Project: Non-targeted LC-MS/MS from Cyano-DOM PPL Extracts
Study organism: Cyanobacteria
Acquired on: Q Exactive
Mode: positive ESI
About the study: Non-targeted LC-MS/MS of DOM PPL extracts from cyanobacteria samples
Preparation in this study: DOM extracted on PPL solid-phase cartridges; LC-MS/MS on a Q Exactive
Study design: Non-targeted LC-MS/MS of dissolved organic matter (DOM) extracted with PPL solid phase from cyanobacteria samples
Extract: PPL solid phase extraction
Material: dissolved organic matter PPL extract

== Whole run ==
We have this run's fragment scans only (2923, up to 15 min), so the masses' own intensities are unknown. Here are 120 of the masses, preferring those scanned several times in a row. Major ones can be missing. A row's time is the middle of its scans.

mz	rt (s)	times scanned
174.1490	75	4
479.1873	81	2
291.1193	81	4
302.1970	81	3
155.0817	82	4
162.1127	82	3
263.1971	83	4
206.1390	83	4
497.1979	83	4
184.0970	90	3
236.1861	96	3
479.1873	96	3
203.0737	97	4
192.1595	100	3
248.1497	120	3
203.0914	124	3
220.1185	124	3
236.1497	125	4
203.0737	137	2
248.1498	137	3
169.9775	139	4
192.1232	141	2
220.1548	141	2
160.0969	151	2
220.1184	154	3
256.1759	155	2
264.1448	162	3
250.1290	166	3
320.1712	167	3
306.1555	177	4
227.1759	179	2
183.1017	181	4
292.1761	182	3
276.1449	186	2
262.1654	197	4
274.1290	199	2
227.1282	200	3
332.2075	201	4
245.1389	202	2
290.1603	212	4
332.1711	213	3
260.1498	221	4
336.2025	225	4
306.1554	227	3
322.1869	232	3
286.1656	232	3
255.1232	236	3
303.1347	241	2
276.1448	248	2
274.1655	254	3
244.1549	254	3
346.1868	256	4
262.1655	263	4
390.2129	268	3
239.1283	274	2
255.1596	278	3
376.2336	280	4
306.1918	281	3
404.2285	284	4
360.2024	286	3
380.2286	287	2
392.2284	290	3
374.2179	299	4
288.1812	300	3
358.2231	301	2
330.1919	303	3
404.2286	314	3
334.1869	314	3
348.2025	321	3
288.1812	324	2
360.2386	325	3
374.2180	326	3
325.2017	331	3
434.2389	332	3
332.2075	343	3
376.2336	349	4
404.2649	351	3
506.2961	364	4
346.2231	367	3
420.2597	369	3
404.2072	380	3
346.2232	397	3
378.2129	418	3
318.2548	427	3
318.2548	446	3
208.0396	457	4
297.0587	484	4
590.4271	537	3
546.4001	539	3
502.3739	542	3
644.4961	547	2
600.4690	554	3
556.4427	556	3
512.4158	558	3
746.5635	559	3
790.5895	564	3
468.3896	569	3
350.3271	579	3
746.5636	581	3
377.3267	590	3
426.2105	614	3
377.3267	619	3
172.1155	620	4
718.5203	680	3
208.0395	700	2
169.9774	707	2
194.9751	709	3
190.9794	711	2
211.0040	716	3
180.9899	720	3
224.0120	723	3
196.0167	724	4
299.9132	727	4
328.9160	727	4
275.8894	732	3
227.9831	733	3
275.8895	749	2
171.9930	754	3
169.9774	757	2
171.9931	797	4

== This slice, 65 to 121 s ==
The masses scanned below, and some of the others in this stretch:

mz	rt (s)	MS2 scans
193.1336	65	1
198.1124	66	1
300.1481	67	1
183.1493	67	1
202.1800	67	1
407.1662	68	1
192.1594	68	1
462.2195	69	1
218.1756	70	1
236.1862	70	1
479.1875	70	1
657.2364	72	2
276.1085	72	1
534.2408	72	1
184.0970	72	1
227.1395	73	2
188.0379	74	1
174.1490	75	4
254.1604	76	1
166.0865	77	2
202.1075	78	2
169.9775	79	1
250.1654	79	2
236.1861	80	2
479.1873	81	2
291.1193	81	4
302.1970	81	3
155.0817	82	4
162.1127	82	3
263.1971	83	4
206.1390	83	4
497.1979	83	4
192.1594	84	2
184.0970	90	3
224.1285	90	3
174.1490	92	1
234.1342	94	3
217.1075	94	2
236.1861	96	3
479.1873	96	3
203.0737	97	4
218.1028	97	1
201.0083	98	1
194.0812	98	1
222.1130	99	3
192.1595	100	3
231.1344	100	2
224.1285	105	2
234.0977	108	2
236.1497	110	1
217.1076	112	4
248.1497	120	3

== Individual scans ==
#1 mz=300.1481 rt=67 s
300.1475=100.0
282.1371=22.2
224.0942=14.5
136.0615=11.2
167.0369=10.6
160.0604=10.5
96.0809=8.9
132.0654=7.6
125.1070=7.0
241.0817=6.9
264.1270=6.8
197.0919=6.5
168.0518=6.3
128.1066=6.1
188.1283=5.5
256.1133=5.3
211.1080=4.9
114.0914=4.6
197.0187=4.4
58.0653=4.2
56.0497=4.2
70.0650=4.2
Losses from the precursor: H2O to 282.1371, 2 H2O to 264.1270. Small ions: 125.1070 C7H13N2+, 96.0809 C6H10N+, 70.0650 C4H8N+, 58.0653 C3H8N+, 56.0497 C3H6N+.

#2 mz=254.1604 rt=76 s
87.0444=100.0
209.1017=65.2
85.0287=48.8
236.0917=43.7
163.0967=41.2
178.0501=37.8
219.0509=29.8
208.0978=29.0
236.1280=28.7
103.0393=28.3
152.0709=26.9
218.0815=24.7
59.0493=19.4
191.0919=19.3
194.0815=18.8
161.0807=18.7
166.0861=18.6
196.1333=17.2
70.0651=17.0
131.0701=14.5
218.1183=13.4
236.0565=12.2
Best ion formula, uncertain: C10H24NO6+. Estimated probability 0.57.
Peak formulas, by exact mass:
209.1017 C8H17O6+ (loss of C2H7N)
191.0919 C8H15O5+
166.0861 C9H12NO2+
163.0967 C7H15O4+ (loss of C3H9NO2)
161.0807 C7H13O4+
152.0709 C8H10NO2+
131.0701 C6H11O3+
103.0393 C4H7O3+
87.0444 C4H7O2+
85.0287 C4H5O2+
70.0651 C4H8N+
59.0493 C3H7O+

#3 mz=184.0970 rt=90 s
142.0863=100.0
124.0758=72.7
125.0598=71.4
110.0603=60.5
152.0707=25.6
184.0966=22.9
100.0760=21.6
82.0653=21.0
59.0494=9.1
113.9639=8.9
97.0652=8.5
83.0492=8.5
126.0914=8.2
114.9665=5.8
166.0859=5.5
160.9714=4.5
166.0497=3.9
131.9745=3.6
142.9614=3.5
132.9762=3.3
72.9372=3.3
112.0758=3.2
Ion formula C9H14NO3+; adduct and structure open. Estimated probability 0.99.
Peak formulas, by exact mass:
184.0966 C9H14NO3+ (precursor)
166.0859 C9H12NO2+ (loss of H2O)
152.0707 C8H10NO2+ (loss of CH4O)
142.0863 C7H12NO2+ (loss of C2H2O)
126.0914 C7H12NO+ (loss of C2H2O2)
125.0598 C7H9O2+ (loss of C2H5NO)
124.0758 C7H10NO+ (loss of C2H4O2)
110.0603 C6H8NO+ (loss of C3H6O2)
100.0760 C5H10NO+ (loss of C4H4O2)
97.0652 C6H9O+ (loss of C3H5NO2)
83.0492 C5H7O+
82.0653 C5H8N+
59.0494 C3H7O+

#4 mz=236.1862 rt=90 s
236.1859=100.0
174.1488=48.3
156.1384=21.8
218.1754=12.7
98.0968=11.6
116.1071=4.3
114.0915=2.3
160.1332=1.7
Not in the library, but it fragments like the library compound (CC(NCCCCCC(=O)O)C(O)O) offset by +30.0470 = +C2H6. That gives C11H25NO4 ([M+H]+). The scaffold is a hypothesis.
Peak formulas, by exact mass:
236.1859 C11H26NO4+ (precursor)
218.1754 C11H24NO3+ (loss of H2O)
174.1488 C9H20NO2+ (loss of C2H6O2)
156.1384 C9H18NO+
114.0915 C6H12NO+
98.0968 C6H12N+

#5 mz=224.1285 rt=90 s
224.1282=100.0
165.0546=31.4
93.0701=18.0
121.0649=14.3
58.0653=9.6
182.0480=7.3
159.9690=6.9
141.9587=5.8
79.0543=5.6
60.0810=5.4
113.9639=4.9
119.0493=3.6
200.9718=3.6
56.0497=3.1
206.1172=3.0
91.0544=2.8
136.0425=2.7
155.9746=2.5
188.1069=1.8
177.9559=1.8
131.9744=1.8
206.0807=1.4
Ion formula C12H18NO3+; adduct and structure open. Estimated probability 1.00.
Peak formulas, by exact mass:
224.1282 C12H18NO3+ (precursor)
206.1172 C12H16NO2+ (loss of H2O)
188.1069 C12H14NO+ (loss of 2 H2O)
165.0546 C9H9O3+ (loss of C3H9N)
121.0649 C8H9O+
119.0493 C8H7O+
93.0701 C7H9+
91.0544 C7H7+
79.0543 C6H7+
60.0810 C3H10N+
58.0653 C3H8N+
56.0497 C3H6N+

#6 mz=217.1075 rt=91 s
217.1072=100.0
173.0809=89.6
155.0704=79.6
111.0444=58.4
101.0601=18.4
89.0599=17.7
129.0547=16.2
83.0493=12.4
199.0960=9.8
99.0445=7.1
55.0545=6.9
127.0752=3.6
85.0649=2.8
Ion formula C10H17O5+; adduct and structure open. Estimated probability 0.99.
Peak formulas, by exact mass:
217.1072 C10H17O5+ (precursor)
199.0960 C10H15O4+ (loss of H2O)
173.0809 C8H13O4+ (loss of C2H4O)
155.0704 C8H11O3+ (loss of C2H6O2)
129.0547 C6H9O3+ (loss of C4H8O2)
111.0444 C6H7O2+
101.0601 C5H9O2+
99.0445 C5H7O2+
89.0599 C4H9O2+
83.0493 C5H7O+
55.0545 C4H7+

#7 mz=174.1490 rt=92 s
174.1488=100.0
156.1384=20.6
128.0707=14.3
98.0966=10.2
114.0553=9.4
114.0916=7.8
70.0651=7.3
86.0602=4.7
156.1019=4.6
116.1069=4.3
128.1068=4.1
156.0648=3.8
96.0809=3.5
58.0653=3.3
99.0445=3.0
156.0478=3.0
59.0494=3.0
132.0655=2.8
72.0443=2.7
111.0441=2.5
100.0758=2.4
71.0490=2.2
Ion C9H20NO2+, likely [M+H]+ of C9H19NO2; structure open. Estimated probability 0.95.
Peak formulas, by exact mass:
174.1488 C9H20NO2+ (precursor)
156.1384 C9H18NO+ (loss of H2O)
128.1068 C7H14NO+ (loss of C2H6O)
116.1069 C6H14NO+ (loss of C3H6O)
114.0916 C6H12NO+ (loss of C3H8O)
100.0758 C5H10NO+ (loss of C4H10O)
98.0966 C6H12N+ (loss of C3H8O2)
96.0809 C6H10N+
86.0602 C4H8NO+ (loss of C5H12O)
72.0443 C3H6NO+
71.0490 C4H7O+
70.0651 C4H8N+
59.0494 C3H7O+
58.0653 C3H8N+

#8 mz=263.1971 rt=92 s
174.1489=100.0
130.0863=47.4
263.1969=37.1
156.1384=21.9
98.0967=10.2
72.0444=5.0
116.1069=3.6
Ion C12H27N2O4+, likely [M+H]+ of C12H26N2O4; structure open. Estimated probability 0.98.
Peak formulas, by exact mass:
263.1969 C12H27N2O4+ (precursor)
174.1489 C9H20NO2+ (loss of C3H7NO2)
156.1384 C9H18NO+
130.0863 C6H12NO2+
98.0967 C6H12N+
72.0444 C3H6NO+

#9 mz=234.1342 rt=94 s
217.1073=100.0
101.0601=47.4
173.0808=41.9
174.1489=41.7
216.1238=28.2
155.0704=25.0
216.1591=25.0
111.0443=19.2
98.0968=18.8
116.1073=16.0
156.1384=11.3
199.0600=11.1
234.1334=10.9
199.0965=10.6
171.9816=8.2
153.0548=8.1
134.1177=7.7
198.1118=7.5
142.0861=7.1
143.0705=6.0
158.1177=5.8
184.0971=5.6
Ion formula C10H20NO5+; adduct and structure open. Estimated probability 1.00.
Peak formulas, by exact mass:
234.1334 C10H20NO5+ (precursor)
217.1073 C10H17O5+ (loss of NH3)
216.1238 C10H18NO4+ (loss of H2O)
199.0965 C10H15O4+ (loss of H2O + NH3)
198.1118 C10H16NO3+ (loss of 2 H2O)
184.0971 C9H14NO3+
173.0808 C8H13O4+ (loss of C2H7NO)
158.1177 C8H16NO2+ (loss of C2H4O3)
156.1384 C9H18NO+ (loss of CH2O4)
155.0704 C8H11O3+
153.0548 C8H9O3+
143.0705 C7H11O3+ (loss of C3H9NO2)
142.0861 C7H12NO2+ (loss of C3H8O3)
134.1177 C6H16NO2+
116.1073 C6H14NO+
111.0443 C6H7O2+
101.0601 C5H9O2+
98.0968 C6H12N+

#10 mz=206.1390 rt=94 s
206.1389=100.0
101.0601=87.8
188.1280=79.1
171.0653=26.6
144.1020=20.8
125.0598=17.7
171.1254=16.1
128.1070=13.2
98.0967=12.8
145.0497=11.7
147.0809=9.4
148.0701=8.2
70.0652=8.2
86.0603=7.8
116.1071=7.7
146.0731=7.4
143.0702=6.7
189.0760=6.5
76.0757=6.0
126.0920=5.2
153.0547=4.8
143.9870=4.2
Ion formula C9H20NO4+; adduct and structure open. Estimated probability 0.99.
Peak formulas, by exact mass:
206.1389 C9H20NO4+ (precursor)
188.1280 C9H18NO3+ (loss of H2O)
144.1020 C7H14NO2+ (loss of C2H6O2)
143.0702 C7H11O3+
128.1070 C7H14NO+ (loss of C2H6O3)
126.0920 C7H12NO+
125.0598 C7H9O2+
116.1071 C6H14NO+ (loss of C3H6O3)
101.0601 C5H9O2+
98.0967 C6H12N+
86.0603 C4H8NO+
76.0757 C3H10NO+
70.0652 C4H8N+

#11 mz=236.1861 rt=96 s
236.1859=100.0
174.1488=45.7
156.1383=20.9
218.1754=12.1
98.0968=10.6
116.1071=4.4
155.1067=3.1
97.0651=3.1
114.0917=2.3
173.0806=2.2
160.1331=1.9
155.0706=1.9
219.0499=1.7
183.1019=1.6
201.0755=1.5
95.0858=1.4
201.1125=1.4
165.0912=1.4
Ion C11H26NO4+, likely [M+H]+ of C11H25NO4; structure open. Estimated probability 0.98.
Peak formulas, by exact mass:
236.1859 C11H26NO4+ (precursor)
218.1754 C11H24NO3+ (loss of H2O)
174.1488 C9H20NO2+ (loss of C2H6O2)
160.1331 C8H18NO2+ (loss of C3H8O2)
156.1383 C9H18NO+
155.1067 C9H15O2+
116.1071 C6H14NO+
114.0917 C6H12NO+
98.0968 C6H12N+
97.0651 C6H9O+
Ranked candidates for C11H25NO4 [M+H]+:
CC(O)CN(CC(C)O)CC(C)OCCO, p=29%
not listed, p=71%

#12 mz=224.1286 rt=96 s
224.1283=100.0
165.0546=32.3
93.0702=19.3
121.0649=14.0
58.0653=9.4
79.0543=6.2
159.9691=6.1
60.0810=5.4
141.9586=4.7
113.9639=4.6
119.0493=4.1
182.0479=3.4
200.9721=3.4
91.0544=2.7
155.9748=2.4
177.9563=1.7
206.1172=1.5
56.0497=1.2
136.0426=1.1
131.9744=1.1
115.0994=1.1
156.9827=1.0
Ion formula C12H18NO3+; adduct and structure open. Estimated probability 1.00.
Peak formulas, by exact mass:
224.1283 C12H18NO3+ (precursor)
206.1172 C12H16NO2+ (loss of H2O)
165.0546 C9H9O3+ (loss of C3H9N)
121.0649 C8H9O+
119.0493 C8H7O+
93.0702 C7H9+
91.0544 C7H7+
79.0543 C6H7+
60.0810 C3H10N+
58.0653 C3H8N+

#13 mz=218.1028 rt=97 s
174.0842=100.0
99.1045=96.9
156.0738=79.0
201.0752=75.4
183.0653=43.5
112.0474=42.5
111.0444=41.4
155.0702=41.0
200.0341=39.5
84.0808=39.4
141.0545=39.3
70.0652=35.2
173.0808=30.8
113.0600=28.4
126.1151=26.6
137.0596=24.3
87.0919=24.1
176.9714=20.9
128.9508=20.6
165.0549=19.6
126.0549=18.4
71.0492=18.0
Losses from the precursor: NH3 to 201.0752, H2O + NH3 to 183.0653, CH3NO to 173.0808. Small ions: 113.0600 C6H9O2+, 111.0444 C6H7O2+, 87.0919 C4H11N2+, 84.0808 C5H10N+, 70.0652 C4H8N+.

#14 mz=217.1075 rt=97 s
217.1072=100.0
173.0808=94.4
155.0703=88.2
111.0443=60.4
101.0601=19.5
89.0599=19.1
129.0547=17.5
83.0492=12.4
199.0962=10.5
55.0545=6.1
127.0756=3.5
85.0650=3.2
Ion formula C10H17O5+; adduct and structure open. Estimated probability 0.99.
Peak formulas, by exact mass:
217.1072 C10H17O5+ (precursor)
199.0962 C10H15O4+ (loss of H2O)
173.0808 C8H13O4+ (loss of C2H4O)
155.0703 C8H11O3+ (loss of C2H6O2)
129.0547 C6H9O3+ (loss of C4H8O2)
111.0443 C6H7O2+
101.0601 C5H9O2+
89.0599 C4H9O2+
83.0492 C5H7O+
55.0545 C4H7+

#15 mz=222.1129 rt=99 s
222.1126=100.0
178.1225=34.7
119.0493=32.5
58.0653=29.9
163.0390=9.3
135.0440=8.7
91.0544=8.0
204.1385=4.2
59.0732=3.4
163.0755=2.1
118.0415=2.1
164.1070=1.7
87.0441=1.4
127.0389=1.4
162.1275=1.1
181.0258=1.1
Ion formula C12H16NO3+; adduct and structure open. Estimated probability 1.00.
Peak formulas, by exact mass:
222.1126 C12H16NO3+ (precursor)
178.1225 C11H16NO+ (loss of CO2)
164.1070 C10H14NO+ (loss of C2H2O2)
163.0755 C10H11O2+ (loss of C2H5NO)
163.0390 C9H7O3+ (loss of C3H9N)
135.0440 C8H7O2+ (loss of C4H9NO)
119.0493 C8H7O+
91.0544 C7H7+
87.0441 C4H7O2+
58.0653 C3H8N+
Ranked candidates for C12H16NO3 [M]+:
C[N+](C)(C)CC(=O)c1ccc(C(=O)O)cc1 (in silico), p=9%
C[N+](C)(C)C(C(=O)O)C(=O)c1ccccc1 (in silico), p=7%
not listed, p=84%

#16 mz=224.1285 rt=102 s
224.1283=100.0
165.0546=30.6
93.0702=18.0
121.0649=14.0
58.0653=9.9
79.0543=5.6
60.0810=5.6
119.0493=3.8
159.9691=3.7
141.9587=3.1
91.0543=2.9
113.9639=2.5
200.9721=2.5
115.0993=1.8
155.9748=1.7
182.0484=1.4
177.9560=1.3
Ion formula C12H18NO3+; adduct and structure open. Estimated probability 1.00.
Peak formulas, by exact mass:
224.1283 C12H18NO3+ (precursor)
165.0546 C9H9O3+ (loss of C3H9N)
121.0649 C8H9O+
119.0493 C8H7O+
93.0702 C7H9+
91.0543 C7H7+
79.0543 C6H7+
60.0810 C3H10N+
58.0653 C3H8N+

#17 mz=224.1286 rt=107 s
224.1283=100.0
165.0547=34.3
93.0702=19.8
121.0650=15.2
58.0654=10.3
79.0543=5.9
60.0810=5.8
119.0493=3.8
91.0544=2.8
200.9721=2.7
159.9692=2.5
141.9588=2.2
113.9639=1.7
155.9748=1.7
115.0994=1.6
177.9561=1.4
Ion formula C12H18NO3+; adduct and structure open. Estimated probability 1.00.
Peak formulas, by exact mass:
224.1283 C12H18NO3+ (precursor)
165.0547 C9H9O3+ (loss of C3H9N)
121.0650 C8H9O+
119.0493 C8H7O+
93.0702 C7H9+
91.0544 C7H7+
79.0543 C6H7+
60.0810 C3H10N+
58.0654 C3H8N+

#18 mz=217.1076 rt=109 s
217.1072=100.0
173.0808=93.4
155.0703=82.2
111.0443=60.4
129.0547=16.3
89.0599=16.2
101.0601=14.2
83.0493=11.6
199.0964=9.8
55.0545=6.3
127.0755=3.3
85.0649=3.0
Ion formula C10H17O5+; adduct and structure open. Estimated probability 0.99.
Peak formulas, by exact mass:
217.1072 C10H17O5+ (precursor)
199.0964 C10H15O4+ (loss of H2O)
173.0808 C8H13O4+ (loss of C2H4O)
155.0703 C8H11O3+ (loss of C2H6O2)
129.0547 C6H9O3+ (loss of C4H8O2)
111.0443 C6H7O2+
101.0601 C5H9O2+
89.0599 C4H9O2+
83.0493 C5H7O+
55.0545 C4H7+

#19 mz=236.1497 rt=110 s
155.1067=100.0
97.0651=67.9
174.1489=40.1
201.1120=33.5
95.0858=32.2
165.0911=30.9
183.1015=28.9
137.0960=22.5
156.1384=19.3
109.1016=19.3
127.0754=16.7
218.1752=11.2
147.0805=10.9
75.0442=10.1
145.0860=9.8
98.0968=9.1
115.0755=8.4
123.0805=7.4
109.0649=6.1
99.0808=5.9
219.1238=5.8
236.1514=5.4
Ion formula C10H22NO5+; adduct and structure open. Estimated probability 1.00.
Peak formulas, by exact mass:
236.1514 C10H22NO5+ (precursor)
219.1238 C10H19O5+ (loss of NH3)
201.1120 C10H17O4+ (loss of H2O + NH3)
183.1015 C10H15O3+ (loss of 2 H2O + NH3)
174.1489 C9H20NO2+ (loss of CH2O3)
165.0911 C10H13O2+
156.1384 C9H18NO+ (loss of CH4O4)
155.1067 C9H15O2+
147.0805 C10H11O+
145.0860 C7H13O3+ (loss of C3H9NO2)
137.0960 C9H13O+
127.0754 C7H11O2+
115.0755 C6H11O2+
109.1016 C8H13+
109.0649 C7H9O+
99.0808 C6H11O+
97.0651 C6H9O+
95.0858 C7H11+
75.0442 C3H7O2+

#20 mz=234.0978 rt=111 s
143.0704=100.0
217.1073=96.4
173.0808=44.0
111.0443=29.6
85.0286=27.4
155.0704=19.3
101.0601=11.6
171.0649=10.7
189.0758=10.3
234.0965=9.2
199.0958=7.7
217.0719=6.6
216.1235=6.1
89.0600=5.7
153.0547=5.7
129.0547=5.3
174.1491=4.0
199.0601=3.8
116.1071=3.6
Ion formula C9H16NO6+; adduct and structure open. Estimated probability 0.98.
Peak formulas, by exact mass:
234.0965 C9H16NO6+ (precursor)
217.0719 C9H13O6+ (loss of NH3)
189.0758 C8H13O5+ (loss of CH3NO)
173.0808 C8H13O4+ (loss of CH3NO2)
171.0649 C8H11O4+ (loss of CH5NO2)
155.0704 C8H11O3+ (loss of CH5NO3)
153.0547 C8H9O3+
143.0704 C7H11O3+ (loss of C2H5NO3)
129.0547 C6H9O3+
111.0443 C6H7O2+
101.0601 C5H9O2+
89.0600 C4H9O2+
85.0286 C4H5O2+

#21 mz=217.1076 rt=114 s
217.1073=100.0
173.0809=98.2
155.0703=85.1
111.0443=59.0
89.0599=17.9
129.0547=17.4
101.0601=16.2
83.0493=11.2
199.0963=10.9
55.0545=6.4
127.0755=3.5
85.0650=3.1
Ion formula C10H17O5+; adduct and structure open. Estimated probability 0.99.
Peak formulas, by exact mass:
217.1073 C10H17O5+ (precursor)
199.0963 C10H15O4+ (loss of H2O)
173.0809 C8H13O4+ (loss of C2H4O)
155.0703 C8H11O3+ (loss of C2H6O2)
129.0547 C6H9O3+ (loss of C4H8O2)
111.0443 C6H7O2+
101.0601 C5H9O2+
89.0599 C4H9O2+
83.0493 C5H7O+
55.0545 C4H7+

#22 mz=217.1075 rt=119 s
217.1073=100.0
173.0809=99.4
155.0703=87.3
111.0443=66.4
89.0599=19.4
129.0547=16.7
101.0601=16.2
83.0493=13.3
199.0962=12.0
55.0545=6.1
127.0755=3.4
Ion formula C10H17O5+; adduct and structure open. Estimated probability 0.95.
Peak formulas, by exact mass:
217.1073 C10H17O5+ (precursor)
199.0962 C10H15O4+ (loss of H2O)
173.0809 C8H13O4+ (loss of C2H4O)
155.0703 C8H11O3+ (loss of C2H6O2)
129.0547 C6H9O3+ (loss of C4H8O2)
111.0443 C6H7O2+
101.0601 C5H9O2+
89.0599 C4H9O2+
83.0493 C5H7O+
55.0545 C4H7+

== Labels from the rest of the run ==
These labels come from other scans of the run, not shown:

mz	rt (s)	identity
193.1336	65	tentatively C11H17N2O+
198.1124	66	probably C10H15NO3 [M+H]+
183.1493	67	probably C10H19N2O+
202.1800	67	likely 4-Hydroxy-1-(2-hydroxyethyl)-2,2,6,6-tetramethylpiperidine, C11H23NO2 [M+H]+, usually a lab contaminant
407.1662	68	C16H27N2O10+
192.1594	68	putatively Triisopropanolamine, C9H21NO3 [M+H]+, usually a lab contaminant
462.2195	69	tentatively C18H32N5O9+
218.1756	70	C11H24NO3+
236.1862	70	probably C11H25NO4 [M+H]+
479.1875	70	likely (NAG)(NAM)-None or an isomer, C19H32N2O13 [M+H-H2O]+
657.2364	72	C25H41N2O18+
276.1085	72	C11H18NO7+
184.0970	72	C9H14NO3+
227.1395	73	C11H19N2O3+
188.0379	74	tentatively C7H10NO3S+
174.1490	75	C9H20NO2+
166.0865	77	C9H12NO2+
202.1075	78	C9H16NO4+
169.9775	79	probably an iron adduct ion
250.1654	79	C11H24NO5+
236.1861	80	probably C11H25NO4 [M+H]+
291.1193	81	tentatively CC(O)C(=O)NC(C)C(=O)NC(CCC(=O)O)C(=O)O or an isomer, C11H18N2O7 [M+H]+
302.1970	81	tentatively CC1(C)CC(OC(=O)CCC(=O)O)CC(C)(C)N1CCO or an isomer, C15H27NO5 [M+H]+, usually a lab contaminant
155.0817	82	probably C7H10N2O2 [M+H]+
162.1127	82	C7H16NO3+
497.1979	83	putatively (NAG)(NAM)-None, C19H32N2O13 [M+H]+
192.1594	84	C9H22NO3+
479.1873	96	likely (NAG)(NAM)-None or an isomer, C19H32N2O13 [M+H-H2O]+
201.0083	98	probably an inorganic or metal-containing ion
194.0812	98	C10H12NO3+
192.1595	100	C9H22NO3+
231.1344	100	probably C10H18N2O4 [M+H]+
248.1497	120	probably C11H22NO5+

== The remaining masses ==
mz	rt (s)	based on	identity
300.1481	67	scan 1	not assigned
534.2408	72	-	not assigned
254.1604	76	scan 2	tentatively C10H24NO6+
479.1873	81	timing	probably [M+H-H2O]+ of the molecule that gives 497.1979 (putatively (NAG)(NAM)-None)
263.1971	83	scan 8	probably C12H26N2O4 [M+H]+
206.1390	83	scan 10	C9H20NO4+
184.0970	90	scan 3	C9H14NO3+
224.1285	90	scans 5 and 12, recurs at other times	C12H18NO3+ (perhaps background, or a peak's tail)
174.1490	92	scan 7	probably C9H19NO2 [M+H]+
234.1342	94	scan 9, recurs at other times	C10H20NO5+ (perhaps background, or a peak's tail)
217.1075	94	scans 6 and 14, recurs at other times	C10H17O5+ (perhaps background, or a peak's tail)
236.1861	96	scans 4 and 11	probably C11H25NO4 [M+H]+
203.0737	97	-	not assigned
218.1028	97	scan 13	not assigned
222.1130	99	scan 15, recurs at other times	C12H16NO3+ (perhaps background, or a peak's tail)
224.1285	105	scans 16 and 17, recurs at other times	C12H18NO3+ (perhaps background, or a peak's tail)
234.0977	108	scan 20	C9H16NO6+
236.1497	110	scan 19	C10H22NO5+
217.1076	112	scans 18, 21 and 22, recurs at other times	C10H17O5+ (perhaps background, or a peak's tail)

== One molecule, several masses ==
- At 83 s, 2 masses probably come from one molecule, putatively (NAG)(NAM)-None (C19H32N2O13): 497.1979 [M+H]+ and 479.1873 [M+H-H2O]+.